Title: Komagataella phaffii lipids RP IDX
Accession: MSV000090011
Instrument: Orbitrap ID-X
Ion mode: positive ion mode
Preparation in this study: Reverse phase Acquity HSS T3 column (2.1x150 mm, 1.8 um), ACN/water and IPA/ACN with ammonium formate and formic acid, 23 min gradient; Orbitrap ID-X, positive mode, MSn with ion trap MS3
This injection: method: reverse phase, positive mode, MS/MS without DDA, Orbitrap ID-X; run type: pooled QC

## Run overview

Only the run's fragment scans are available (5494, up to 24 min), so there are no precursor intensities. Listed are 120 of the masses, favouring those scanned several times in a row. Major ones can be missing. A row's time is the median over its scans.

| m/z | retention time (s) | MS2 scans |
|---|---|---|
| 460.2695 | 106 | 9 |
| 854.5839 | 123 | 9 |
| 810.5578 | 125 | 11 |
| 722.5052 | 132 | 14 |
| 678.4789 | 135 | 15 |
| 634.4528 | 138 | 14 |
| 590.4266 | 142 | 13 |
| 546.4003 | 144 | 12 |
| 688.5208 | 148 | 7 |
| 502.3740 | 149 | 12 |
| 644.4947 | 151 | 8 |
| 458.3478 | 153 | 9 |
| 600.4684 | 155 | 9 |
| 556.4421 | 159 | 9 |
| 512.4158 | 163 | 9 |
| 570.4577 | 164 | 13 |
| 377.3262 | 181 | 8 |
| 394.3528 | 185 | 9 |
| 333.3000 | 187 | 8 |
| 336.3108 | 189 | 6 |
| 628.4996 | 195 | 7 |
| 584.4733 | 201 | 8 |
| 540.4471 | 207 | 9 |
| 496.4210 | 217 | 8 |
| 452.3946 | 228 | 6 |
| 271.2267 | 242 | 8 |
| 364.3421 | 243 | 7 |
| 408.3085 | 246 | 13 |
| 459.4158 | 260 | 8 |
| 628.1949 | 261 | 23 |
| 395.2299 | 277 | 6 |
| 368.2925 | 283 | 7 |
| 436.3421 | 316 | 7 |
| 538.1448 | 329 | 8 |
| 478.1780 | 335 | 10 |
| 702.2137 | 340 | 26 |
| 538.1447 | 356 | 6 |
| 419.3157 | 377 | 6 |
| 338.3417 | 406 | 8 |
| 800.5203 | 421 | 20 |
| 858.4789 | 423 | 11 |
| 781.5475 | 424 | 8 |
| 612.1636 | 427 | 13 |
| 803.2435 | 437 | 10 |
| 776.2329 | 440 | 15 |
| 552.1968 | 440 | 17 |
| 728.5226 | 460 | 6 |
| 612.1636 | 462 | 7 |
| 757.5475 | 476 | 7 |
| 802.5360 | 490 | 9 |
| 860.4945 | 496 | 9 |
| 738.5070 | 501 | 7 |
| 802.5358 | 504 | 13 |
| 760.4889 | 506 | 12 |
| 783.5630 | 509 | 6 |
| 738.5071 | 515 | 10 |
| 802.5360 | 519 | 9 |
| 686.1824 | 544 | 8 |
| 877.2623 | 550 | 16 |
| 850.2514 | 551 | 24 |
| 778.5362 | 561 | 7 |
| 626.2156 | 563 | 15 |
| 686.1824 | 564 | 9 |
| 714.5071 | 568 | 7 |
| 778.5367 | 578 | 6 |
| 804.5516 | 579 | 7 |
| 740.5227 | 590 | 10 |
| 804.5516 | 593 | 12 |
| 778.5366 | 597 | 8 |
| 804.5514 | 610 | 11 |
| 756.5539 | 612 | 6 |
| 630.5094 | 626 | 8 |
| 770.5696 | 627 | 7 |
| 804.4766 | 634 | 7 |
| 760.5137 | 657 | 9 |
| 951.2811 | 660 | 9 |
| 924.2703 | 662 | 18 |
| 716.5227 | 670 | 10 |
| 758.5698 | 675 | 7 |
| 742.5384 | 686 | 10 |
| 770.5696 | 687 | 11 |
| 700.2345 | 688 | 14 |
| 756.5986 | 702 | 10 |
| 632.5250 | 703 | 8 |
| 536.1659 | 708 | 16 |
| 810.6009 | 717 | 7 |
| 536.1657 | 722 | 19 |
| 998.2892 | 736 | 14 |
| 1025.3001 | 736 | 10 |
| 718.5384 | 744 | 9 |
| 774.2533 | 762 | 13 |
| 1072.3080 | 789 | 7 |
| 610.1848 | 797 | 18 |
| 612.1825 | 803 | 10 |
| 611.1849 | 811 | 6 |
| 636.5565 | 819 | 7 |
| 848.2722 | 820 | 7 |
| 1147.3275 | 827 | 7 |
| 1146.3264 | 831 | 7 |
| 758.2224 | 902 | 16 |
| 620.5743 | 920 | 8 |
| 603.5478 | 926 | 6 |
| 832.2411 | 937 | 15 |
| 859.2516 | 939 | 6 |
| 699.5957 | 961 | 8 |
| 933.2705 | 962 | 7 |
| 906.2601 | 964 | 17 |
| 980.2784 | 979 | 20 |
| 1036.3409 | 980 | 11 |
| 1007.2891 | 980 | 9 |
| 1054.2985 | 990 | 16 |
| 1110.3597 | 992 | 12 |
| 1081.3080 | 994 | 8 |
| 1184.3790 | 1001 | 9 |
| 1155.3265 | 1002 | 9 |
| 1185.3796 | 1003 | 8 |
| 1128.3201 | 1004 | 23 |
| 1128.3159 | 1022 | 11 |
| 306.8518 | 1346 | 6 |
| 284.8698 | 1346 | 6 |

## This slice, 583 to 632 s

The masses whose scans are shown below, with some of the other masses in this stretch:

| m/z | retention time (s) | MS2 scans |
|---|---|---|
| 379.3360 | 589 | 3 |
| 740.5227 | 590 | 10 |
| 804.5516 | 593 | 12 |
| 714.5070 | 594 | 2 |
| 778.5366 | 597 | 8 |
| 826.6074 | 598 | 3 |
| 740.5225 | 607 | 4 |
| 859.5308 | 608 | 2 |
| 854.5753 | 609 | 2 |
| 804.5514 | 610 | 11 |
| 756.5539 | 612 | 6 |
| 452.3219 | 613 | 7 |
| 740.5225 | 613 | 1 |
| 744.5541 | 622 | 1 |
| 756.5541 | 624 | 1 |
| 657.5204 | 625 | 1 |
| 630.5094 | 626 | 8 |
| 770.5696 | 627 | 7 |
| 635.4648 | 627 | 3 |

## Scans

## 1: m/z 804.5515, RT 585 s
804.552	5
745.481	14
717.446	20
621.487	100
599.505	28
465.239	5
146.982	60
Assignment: The ion is C44H80NNaO8P+. Estimated probability 0.99. Likely class: Glycerophospholipids.

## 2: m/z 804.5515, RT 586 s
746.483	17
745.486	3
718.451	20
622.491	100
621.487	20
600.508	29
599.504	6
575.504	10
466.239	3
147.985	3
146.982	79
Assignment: Peaks explained: 622.491 C35H70NNaO4P+, 146.982 C2H5NaO4P+. Likely the lipid PC 36:4 (C44H80NO8P, [M+Na]+). Estimated probability 0.70.

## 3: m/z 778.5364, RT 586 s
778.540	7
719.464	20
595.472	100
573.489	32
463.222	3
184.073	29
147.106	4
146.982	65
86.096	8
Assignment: Best ion formula, uncertain: C42H78NNaO8P+. Estimated probability 0.51. Likely class: Glycerophospholipids.

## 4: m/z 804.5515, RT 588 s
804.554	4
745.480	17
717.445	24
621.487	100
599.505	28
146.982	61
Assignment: Ion C44H80NNaO8P+, likely [M+Na]+ of C44H80NO8P; structure open. Estimated probability 0.93. Likely class: Glycerophospholipids.

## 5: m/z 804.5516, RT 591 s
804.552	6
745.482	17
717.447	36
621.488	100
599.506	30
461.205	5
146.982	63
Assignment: Ion C44H80NNaO8P+, likely [M+Na]+ of C44H80NO8P; structure open. Estimated probability 0.92. Likely class: Glycerophospholipids.

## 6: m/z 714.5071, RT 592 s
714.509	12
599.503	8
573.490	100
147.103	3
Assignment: phosphatidylethanolamine; PE 34:3; C39H72NO8P; [M+H]+.

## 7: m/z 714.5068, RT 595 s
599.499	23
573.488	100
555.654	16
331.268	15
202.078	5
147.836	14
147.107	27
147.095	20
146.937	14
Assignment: PE 34:3, C39H72NO8P, [M+H]+; phosphatidylethanolamine by its class-specific fragments.

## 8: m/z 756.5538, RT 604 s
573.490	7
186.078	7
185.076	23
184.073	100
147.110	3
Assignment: Fragments are those of a phosphatidylcholine. Mass fits PC 34:3, C42H78NO8P, as [M+H]+.

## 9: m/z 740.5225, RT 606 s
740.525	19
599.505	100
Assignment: Level 3: PE 36:4 | C41H74NO8P | [M+H]+. Only the total of carbons and double bonds is known.

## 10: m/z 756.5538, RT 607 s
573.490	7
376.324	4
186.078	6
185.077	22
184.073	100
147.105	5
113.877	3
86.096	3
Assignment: Level 3: PC 34:3 | C42H78NO8P | [M+H]+.

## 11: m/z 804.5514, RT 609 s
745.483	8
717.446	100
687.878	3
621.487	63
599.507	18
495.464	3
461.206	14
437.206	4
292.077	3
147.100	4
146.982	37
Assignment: Fragments: 717.446 C39H67NaO8P+, 621.487 C41H65O4+, 461.206 C23H35NaO6P+, 146.982 C2H5NaO4P+. Ion C44H80NNaO8P+, likely [M+Na]+ of C44H80NO8P; structure open. Estimated probability 0.81.

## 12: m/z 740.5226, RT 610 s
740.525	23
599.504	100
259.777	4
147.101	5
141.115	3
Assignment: [M+H]+ of PE 36:4, C41H74NO8P (rule-based lipid annotation).

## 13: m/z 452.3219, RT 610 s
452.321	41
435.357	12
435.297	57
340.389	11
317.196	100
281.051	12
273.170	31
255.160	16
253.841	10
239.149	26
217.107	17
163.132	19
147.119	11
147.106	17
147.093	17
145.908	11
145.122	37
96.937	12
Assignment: Best ion formula, uncertain: C22H46NO8+. Much of the strong signal is not assigned to this ion.

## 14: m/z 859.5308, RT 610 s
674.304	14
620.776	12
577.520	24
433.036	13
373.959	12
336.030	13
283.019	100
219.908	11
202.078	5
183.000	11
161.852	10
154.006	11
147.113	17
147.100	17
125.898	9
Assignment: Likely the lipid PI 34:1 (C43H81O13P, [M+Na]+).

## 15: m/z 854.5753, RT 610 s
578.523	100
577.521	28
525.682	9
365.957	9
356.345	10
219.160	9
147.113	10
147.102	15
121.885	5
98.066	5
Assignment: Comes out with scan 14, and the two masses fit one molecule, C43H81O13P, as [M+Na]+ there and [M+NH4]+ here. So this ion is probably C43H85NO13P+.

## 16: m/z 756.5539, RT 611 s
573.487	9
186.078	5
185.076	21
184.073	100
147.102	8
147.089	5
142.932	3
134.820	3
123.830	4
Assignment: Assigned product ions: 573.487 C37H65O4+, 184.073 C5H15NO4P+, 147.102 C7H15O3+. [M+H]+ of PC 34:3, C42H78NO8P (rule-based lipid annotation). Sum composition; the individual chains are not resolved.

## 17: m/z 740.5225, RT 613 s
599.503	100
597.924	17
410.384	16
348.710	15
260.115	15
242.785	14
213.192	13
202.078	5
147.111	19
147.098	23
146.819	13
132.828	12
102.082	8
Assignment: [M+H]+ of PE 36:4, C41H74NO8P (rule-based lipid annotation). Sum composition; the individual chains are not resolved.

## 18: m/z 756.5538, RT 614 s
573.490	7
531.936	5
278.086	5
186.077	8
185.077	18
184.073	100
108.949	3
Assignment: phosphatidylcholine; PC 34:3; C42H78NO8P; [M+H]+.

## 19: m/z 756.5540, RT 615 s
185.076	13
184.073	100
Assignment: Fragments are those of a phosphatidylcholine. Mass fits PC 34:3, C42H78NO8P, as [M+H]+.

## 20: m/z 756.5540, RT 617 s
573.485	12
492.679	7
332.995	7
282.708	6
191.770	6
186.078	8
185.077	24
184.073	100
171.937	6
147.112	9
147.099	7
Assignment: phosphatidylcholine; PC 34:3; C42H78NO8P; [M+H]+.

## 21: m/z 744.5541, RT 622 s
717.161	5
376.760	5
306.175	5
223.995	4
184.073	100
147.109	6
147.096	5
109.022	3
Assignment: The ion is C41H79NO8P+. Estimated probability 1.00.

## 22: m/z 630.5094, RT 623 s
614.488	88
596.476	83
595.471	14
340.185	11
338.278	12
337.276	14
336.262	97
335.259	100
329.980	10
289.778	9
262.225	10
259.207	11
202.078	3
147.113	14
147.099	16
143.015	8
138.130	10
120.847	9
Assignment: Level 3: DG 18:3_18:3 | C39H64O5 | [M+NH4]+.

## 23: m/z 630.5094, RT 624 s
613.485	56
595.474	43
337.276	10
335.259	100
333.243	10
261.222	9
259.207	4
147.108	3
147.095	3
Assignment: DG 18:3_18:3, C39H64O5, [M+NH4]+; diacylglycerol by its class-specific fragments.

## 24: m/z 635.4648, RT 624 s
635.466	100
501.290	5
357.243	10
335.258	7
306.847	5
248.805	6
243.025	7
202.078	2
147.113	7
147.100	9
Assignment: Comes out with scan 22, and the two masses fit one molecule, C39H64O5, as [M+NH4]+ there and [M+Na]+ here. The ion is then C39H64NaO5+.

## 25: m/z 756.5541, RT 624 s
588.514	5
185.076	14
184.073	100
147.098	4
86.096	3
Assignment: [M+H]+ of PC 34:3, C42H78NO8P (rule-based lipid annotation).

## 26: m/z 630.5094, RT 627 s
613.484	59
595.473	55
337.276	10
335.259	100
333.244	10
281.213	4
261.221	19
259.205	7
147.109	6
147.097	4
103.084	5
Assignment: diacylglycerol; DG 18:3_18:3; C39H64O5; [M+NH4]+. Chain lengths come from the fragments; sn-positions and double-bond positions are open.

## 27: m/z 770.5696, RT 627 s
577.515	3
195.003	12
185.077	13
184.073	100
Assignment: Best ion formula, uncertain: C43H81NO8P+. Estimated probability 0.83.

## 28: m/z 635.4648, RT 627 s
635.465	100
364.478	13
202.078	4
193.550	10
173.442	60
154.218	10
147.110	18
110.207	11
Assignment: Comes out with scan 22, and the two masses fit one molecule, C39H64O5, as [M+NH4]+ there and [M+Na]+ here. That would make the ion C39H64NaO5+.

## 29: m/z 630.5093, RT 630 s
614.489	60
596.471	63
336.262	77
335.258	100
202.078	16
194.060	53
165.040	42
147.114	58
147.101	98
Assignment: The ion is C39H68NO5+. Estimated probability 0.91. Likely class: Glycerolipids.

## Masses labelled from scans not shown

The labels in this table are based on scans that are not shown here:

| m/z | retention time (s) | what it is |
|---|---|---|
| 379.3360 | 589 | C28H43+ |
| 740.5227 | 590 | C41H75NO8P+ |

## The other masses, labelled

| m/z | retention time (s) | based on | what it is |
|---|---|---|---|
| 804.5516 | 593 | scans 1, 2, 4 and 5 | likely PC 36:4, C44H80NO8P [M+Na]+ |
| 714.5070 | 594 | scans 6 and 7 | PE 34:3, C39H72NO8P [M+H]+ |
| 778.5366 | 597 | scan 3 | tentatively C42H78NNaO8P+ |
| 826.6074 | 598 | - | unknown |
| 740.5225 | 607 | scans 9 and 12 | PE 36:4, C41H74NO8P [M+H]+ |
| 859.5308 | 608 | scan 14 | likely PI 34:1, C43H81O13P [M+Na]+ |
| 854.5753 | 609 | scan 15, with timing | probably [M+NH4]+ of the molecule that gives 859.5308 (likely PI 34:1) |
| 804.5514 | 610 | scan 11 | probably C44H80NO8P [M+Na]+ |
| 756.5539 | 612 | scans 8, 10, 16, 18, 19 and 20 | PC 34:3, C42H78NO8P [M+H]+ |
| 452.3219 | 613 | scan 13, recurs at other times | tentatively C22H46NO8+ (the spectrum may be mixed) (perhaps background, or a peak's tail) |
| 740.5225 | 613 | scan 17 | PE 36:4, C41H74NO8P [M+H]+ |
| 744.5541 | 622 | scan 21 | C41H79NO8P+ |
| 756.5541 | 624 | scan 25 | PC 34:3, C42H78NO8P [M+H]+ |
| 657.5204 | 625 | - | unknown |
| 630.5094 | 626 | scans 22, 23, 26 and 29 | DG 18:3_18:3, C39H64O5 [M+NH4]+ |
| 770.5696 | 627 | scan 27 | tentatively C43H81NO8P+ |
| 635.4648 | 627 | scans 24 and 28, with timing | probably [M+Na]+ of the molecule that gives 630.5094 (DG 18:3_18:3) |

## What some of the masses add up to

- At 608 s, 2 masses probably come from one molecule, likely PI 34:1 (C43H81O13P): 859.5308 [M+Na]+ and 854.5753 [M+NH4]+.
- At 626 s, 2 masses probably come from one molecule, DG 18:3_18:3 (C39H64O5): 630.5094 [M+NH4]+ and 635.4648 [M+Na]+.